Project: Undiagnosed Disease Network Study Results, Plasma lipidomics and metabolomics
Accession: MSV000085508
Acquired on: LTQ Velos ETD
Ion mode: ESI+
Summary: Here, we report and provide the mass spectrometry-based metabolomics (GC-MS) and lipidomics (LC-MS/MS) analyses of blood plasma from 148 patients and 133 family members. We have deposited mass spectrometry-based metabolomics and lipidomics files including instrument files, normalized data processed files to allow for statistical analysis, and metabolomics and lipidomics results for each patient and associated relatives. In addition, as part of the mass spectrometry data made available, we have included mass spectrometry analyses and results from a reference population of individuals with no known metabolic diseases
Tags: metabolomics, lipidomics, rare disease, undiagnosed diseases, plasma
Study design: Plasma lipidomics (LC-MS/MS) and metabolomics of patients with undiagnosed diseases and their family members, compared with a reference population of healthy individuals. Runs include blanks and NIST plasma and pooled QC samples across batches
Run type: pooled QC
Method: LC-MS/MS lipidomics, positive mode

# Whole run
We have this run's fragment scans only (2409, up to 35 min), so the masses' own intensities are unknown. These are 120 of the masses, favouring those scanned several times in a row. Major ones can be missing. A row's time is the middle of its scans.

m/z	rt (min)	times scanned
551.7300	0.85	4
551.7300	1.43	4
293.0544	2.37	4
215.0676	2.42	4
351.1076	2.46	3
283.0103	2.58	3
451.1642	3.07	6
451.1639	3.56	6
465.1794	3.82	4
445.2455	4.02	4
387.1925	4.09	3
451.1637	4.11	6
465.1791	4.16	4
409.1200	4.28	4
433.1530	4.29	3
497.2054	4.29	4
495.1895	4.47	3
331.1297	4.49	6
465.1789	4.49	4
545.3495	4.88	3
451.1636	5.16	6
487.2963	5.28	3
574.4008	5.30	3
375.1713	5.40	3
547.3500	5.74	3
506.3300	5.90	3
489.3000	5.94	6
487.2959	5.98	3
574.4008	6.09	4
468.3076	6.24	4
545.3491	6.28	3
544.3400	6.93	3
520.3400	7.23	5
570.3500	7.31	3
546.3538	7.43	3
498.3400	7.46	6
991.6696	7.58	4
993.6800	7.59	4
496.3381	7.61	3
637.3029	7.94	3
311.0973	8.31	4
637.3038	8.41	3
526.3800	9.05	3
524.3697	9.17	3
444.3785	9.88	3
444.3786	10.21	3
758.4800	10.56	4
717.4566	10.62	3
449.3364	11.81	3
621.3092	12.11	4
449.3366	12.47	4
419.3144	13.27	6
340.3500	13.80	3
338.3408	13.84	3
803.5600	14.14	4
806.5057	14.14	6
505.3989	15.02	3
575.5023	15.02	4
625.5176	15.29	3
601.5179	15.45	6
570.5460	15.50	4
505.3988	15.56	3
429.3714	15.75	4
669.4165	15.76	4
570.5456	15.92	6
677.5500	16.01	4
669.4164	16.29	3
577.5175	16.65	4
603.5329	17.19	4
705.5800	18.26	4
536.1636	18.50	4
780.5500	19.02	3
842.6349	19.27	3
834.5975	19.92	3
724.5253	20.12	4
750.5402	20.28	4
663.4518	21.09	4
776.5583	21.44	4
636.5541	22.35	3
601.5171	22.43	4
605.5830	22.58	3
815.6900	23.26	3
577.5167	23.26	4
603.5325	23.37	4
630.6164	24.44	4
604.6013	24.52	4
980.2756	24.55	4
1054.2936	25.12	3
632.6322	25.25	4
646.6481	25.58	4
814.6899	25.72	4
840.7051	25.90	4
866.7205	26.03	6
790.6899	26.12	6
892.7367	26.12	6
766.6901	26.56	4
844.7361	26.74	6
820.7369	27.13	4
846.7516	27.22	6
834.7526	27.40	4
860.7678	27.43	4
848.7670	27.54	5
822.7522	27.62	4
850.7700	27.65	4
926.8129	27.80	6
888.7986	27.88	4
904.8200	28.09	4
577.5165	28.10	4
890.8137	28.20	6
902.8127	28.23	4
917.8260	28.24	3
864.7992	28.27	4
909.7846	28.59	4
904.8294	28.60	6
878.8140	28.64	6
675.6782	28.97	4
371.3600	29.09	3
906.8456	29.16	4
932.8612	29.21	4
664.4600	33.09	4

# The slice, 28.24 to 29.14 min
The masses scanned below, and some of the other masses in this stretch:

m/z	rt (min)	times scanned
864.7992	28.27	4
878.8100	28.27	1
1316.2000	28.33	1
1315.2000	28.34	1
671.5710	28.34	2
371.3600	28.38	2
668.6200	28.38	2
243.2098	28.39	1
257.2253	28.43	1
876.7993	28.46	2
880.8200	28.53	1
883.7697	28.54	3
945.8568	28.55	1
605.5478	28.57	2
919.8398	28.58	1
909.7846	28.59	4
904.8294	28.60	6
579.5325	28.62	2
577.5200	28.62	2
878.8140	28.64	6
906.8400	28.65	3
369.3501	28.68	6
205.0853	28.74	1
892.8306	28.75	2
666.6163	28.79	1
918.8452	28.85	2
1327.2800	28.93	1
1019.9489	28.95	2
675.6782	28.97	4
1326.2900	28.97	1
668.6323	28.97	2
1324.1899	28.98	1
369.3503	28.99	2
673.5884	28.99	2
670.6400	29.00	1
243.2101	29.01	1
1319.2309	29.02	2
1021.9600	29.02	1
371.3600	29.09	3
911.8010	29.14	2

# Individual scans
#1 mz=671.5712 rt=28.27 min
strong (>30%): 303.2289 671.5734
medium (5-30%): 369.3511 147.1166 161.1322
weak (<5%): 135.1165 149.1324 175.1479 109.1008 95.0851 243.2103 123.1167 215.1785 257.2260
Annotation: Tentatively the lipid CE 18:2 (C45H76O2, [M+Na]+).
Peak formulas, by exact mass:
147.1166 C11H15+
161.1322 C12H17+
303.2289 C18H32NaO2+
369.3511 C27H45+
671.5734 C45H76NaO2+ (precursor)

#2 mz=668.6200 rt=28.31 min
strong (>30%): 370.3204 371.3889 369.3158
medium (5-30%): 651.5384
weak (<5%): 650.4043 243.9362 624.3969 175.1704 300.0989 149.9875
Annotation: Tentative composition C41H82NO5+. A better scan would help confirm this. Some main peaks are unassigned, so the spectrum may be mixed.

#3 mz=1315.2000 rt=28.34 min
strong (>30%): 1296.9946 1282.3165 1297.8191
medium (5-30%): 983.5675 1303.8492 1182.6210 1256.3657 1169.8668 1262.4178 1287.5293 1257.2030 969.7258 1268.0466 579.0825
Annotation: Tentative composition C90H156NO4+. Another ion of the same compound would help confirm this. Some main peaks are unassigned, so the spectrum may be mixed.

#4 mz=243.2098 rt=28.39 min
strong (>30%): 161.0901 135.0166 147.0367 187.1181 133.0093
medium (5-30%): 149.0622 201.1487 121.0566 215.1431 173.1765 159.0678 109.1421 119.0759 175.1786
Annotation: Composition C18H27+; not identified further. A better scan would help confirm this. Some main peaks are unassigned, so the spectrum may be mixed.

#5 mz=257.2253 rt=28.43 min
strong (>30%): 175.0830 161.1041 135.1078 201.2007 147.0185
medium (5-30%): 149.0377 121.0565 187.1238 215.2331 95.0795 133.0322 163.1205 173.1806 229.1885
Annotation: Composition C19H29+; not identified further. A better scan would help confirm this. Some main peaks are unassigned, so the spectrum may be mixed.

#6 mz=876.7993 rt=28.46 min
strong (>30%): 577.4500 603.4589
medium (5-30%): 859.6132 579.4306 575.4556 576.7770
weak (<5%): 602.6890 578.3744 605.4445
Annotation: Tentative composition C55H106NO6+. A better scan would help confirm this. Some main peaks are unassigned, so the spectrum may be mixed.

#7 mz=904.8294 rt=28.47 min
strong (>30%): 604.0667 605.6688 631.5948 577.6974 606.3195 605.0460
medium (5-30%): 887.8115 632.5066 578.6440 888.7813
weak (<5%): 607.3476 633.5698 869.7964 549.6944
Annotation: Tentative composition C57H110NO6+.

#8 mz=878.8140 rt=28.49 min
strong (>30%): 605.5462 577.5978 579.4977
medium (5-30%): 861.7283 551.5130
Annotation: Composition C55H108NO6+; not identified further.

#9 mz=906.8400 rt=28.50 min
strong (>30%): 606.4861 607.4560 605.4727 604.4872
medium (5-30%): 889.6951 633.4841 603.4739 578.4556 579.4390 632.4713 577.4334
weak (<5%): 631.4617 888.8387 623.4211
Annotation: Tentative composition C57H110NO6+. What was isolated is the M+2 isotope of that ion.

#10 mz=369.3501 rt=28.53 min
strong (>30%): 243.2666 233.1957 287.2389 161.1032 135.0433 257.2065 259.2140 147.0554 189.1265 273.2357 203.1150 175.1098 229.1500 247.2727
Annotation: Composition C27H45+; not identified further. A better scan would help confirm this. Some main peaks are unassigned, so the spectrum may be mixed.

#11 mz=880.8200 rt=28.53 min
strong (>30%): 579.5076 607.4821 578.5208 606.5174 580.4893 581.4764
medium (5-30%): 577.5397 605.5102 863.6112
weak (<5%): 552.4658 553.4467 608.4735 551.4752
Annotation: Tentative composition C55H108NO6+. What was isolated is the M+2 isotope of that ion.

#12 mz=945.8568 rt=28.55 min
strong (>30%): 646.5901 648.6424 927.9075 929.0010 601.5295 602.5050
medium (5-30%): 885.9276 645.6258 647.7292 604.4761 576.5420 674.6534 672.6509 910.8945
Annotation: Tentative composition C59H113N2O6+. Another ion of the same compound would help confirm this.
Peak formulas, by exact mass:
601.5295 C38H69N2O3+
645.6258 C42H81N2O2+
646.5901 C42H78O4+•
672.6509 C41H86NO5+

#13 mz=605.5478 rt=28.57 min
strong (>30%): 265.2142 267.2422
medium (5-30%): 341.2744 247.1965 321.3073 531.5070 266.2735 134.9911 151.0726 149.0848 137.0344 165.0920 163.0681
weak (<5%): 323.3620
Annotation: Composition C39H73O4+; not identified further. A better scan would help confirm this.

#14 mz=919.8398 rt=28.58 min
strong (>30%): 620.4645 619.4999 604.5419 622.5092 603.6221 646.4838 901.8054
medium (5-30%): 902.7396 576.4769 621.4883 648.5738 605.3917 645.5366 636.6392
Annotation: Tentative composition C57H111N2O6+. Another ion of the same compound would help confirm this.

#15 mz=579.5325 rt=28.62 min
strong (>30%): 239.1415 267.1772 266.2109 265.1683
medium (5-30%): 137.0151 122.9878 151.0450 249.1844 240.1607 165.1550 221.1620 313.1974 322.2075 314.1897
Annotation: Composition C37H71O4+; not identified further. A better scan would help confirm this.

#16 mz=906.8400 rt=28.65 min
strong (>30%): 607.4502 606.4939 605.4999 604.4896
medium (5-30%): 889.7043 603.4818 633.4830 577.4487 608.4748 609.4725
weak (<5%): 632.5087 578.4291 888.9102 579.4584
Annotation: Tentative composition C57H110NO6+. What was isolated is the M+2 isotope of that ion.

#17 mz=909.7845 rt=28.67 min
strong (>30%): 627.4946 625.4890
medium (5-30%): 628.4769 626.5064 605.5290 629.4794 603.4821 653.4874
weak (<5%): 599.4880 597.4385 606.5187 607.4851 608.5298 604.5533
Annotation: Composition C57H106NaO6+; not identified further. A better scan would help confirm this.

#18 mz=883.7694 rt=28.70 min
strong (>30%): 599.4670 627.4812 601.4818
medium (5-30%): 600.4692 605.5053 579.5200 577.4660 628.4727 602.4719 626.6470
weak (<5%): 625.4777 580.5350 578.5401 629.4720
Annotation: Tentative composition C55H104NaO6+. A better scan would help confirm this.

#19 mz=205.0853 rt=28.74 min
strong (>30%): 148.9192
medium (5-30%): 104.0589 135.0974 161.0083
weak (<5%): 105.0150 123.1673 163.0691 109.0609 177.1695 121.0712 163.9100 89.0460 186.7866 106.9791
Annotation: Composition C12H13O3+; not identified further. A better scan would help confirm this. Some main peaks are unassigned, so the spectrum may be mixed.

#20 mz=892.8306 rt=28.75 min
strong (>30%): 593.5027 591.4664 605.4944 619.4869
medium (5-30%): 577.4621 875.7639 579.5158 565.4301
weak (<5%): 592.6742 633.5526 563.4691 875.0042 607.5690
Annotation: Tentative composition C56H110NO6+. Some main peaks are unassigned, so the spectrum may be mixed.

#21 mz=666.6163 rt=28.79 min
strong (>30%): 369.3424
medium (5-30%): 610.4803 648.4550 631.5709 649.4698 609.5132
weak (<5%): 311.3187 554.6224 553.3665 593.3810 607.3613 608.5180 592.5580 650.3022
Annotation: Tentative composition C45H80NO2+.

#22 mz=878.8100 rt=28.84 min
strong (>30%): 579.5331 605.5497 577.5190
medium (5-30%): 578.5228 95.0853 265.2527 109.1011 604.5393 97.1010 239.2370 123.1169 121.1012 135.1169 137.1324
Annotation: triacylglycerol; TG 52:1; C55H104O6; [M+NH4]+.
Peak formulas, by exact mass:
95.0853 C7H11+
97.1010 C7H13+
109.1011 C8H13+
121.1012 C9H13+
123.1169 C9H15+
135.1169 C10H15+
137.1324 C10H17+
239.2370 C16H31O+
265.2527 C18H33O+
577.5190 C37H69O4+
579.5331 C37H71O4+
604.5393 C39H72O4+•
605.5497 C39H73O4+

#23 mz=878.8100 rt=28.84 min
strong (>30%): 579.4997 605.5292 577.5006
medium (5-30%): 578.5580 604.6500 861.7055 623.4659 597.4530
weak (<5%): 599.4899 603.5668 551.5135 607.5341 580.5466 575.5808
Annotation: Tentative composition C55H108NO6+. A better scan would help confirm this. Some main peaks are unassigned, so the spectrum may be mixed.

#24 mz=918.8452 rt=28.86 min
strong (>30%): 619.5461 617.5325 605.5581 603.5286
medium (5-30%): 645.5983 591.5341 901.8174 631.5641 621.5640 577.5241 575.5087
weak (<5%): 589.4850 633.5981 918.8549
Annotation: Composition C58H112NO6+; not identified further.

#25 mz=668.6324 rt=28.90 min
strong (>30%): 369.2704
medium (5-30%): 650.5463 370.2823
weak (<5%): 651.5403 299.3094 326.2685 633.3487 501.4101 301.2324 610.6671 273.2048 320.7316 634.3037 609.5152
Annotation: Tentative composition C45H82NO2+. A better scan would help confirm this. Some main peaks are unassigned, so the spectrum may be mixed.

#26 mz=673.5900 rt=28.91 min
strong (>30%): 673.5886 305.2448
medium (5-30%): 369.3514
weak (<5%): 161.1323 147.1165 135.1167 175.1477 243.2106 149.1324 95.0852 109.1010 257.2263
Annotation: Likely formula C45H78O2 ([M+Na]+, ion C45H78NaO2+).
Peak formulas, by exact mass:
305.2448 C18H34NaO2+
369.3514 C27H45+
673.5886 C45H78NaO2+ (precursor)

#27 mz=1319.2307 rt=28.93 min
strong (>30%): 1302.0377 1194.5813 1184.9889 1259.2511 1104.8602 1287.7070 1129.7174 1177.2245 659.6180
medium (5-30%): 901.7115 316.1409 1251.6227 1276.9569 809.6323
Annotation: Tentative composition C90H160NO4+. Another ion of the same compound would help confirm this.

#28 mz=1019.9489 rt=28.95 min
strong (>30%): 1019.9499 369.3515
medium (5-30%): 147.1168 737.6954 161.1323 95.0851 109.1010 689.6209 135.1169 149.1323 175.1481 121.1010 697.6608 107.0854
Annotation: Likely formula C72H122O2 ([M+H]+, ion C72H123O2+). A better scan would help confirm this.
Peak formulas, by exact mass:
95.0851 C7H11+
107.0854 C8H11+
109.1010 C8H13+
121.1010 C9H13+
135.1169 C10H15+
147.1168 C11H15+
149.1323 C11H17+
161.1323 C12H17+
175.1481 C13H19+
369.3515 C27H45+
689.6209 C48H81O2+
697.6608 C51H85+
737.6954 C54H89+
1019.9499 C72H123O2+ (precursor)
Candidates for C72H122O2 [M+H]+, with the chance of each:
CC(C)CCCC(C)C1CCC2C3CC=C4CC(CCCCCCCCC=CCCCCCCCC(=O)OC5CCC6(C)C(=CCC7C6CCC6(C)C(C(C)CCCC(C)C)CCC76)C5)CCC4(C)C3CCC12C 0.25
other 0.75

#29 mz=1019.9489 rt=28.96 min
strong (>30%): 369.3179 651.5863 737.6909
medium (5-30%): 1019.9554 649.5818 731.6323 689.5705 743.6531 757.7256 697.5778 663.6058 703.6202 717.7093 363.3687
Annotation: Tentative composition C72H123O2+. A better scan would help confirm this.

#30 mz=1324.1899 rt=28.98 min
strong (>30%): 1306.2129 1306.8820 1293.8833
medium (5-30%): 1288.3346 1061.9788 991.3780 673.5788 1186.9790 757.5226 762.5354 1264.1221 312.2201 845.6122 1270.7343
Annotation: Elutes with scan 26, and together they fit one molecule, C45H78O2, as [M+Na]+ there and [2M+Na]+ here. The ion is then C90H156NaO4+.

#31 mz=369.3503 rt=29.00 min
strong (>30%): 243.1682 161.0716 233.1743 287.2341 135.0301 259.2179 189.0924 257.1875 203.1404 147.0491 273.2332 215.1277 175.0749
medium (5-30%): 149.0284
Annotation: Composition C27H45+; not identified further. A better scan would help confirm this. Some main peaks are unassigned, so the spectrum may be mixed.

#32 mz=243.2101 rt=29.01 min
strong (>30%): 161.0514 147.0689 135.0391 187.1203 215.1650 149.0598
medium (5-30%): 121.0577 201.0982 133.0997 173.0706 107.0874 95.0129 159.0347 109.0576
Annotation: Composition C18H27+; not identified further. A better scan would help confirm this. Some main peaks are unassigned, so the spectrum may be mixed.

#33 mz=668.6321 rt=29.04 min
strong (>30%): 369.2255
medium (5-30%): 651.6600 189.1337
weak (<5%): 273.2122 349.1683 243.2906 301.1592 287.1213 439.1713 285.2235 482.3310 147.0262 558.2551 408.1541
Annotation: Appears at about the same time as scan 26, and together they fit one molecule, C45H78O2, as [M+Na]+ there and [M+NH4]+ here. So this ion is probably C45H82NO2+.

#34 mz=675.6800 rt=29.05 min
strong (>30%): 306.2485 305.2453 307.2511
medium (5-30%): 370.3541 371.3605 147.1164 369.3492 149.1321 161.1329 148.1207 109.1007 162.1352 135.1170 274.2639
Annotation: Small ions: 161.1329 C12H17+, 149.1321 C11H17+, 147.1164 C11H15+, 135.1170 C10H15+, 109.1007 C8H13+.

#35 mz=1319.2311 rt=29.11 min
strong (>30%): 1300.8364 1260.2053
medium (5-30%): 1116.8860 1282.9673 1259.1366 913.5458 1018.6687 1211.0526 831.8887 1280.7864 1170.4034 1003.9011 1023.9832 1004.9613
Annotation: Composition C90H160NO4+; not identified further. Another ion of the same compound would help confirm this.

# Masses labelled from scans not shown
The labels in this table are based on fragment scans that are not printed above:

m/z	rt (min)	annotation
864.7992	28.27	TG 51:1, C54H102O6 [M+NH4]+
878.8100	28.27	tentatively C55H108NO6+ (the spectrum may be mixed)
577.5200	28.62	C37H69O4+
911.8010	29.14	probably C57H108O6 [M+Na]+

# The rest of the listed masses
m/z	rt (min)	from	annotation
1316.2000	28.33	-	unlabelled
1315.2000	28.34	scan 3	tentatively C90H156NO4+ (the spectrum may be mixed)
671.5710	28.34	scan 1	tentatively CE 18:2, C45H76O2 [M+Na]+
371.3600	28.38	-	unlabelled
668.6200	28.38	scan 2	tentatively C41H82NO5+ (the spectrum may be mixed)
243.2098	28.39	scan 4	probably C18H27+ (the spectrum may be mixed)
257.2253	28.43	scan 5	probably C19H29+ (the spectrum may be mixed)
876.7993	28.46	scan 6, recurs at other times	tentatively C55H106NO6+ (the spectrum may be mixed) (perhaps background, or a peak's tail)
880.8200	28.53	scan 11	perhaps an isotope peak of C55H108NO6+
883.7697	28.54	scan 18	tentatively C55H104NaO6+
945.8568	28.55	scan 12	tentatively C59H113N2O6+
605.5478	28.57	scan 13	probably C39H73O4+
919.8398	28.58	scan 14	tentatively C57H111N2O6+
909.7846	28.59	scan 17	probably C57H106NaO6+
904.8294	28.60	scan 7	tentatively C57H110NO6+
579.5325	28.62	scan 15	probably C37H71O4+
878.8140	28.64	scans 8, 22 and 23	TG 52:1, C55H104O6 [M+NH4]+
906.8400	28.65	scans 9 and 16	perhaps an isotope peak of C57H110NO6+
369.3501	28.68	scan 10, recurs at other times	probably C27H45+ (the spectrum may be mixed) (perhaps background, or a peak's tail)
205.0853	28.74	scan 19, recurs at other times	probably C12H13O3+ (the spectrum may be mixed) (perhaps background, or a peak's tail)
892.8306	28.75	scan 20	tentatively C56H110NO6+ (the spectrum may be mixed)
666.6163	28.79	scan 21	tentatively C45H80NO2+
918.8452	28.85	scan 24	probably C58H112NO6+
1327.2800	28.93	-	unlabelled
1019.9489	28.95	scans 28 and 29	probably C72H122O2 [M+H]+
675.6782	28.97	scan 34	unlabelled
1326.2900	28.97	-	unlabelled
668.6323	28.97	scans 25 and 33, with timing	probably [M+NH4]+ of the molecule that gives 673.5884 (C45H78O2)
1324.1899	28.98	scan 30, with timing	probably [2M+Na]+ of the molecule that gives 673.5884 (C45H78O2)
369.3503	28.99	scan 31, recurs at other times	probably C27H45+ (the spectrum may be mixed) (perhaps background, or a peak's tail)
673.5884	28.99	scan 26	probably C45H78O2 [M+Na]+
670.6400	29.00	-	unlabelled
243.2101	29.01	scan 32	probably C18H27+ (the spectrum may be mixed)
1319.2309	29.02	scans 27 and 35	tentatively C90H160NO4+
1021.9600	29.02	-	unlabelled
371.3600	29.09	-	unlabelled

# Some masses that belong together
- At 28.99 min, 3 masses probably come from one molecule, C45H78O2: 673.5884 [M+Na]+, 668.6323 [M+NH4]+ and 1324.1899 [2M+Na]+.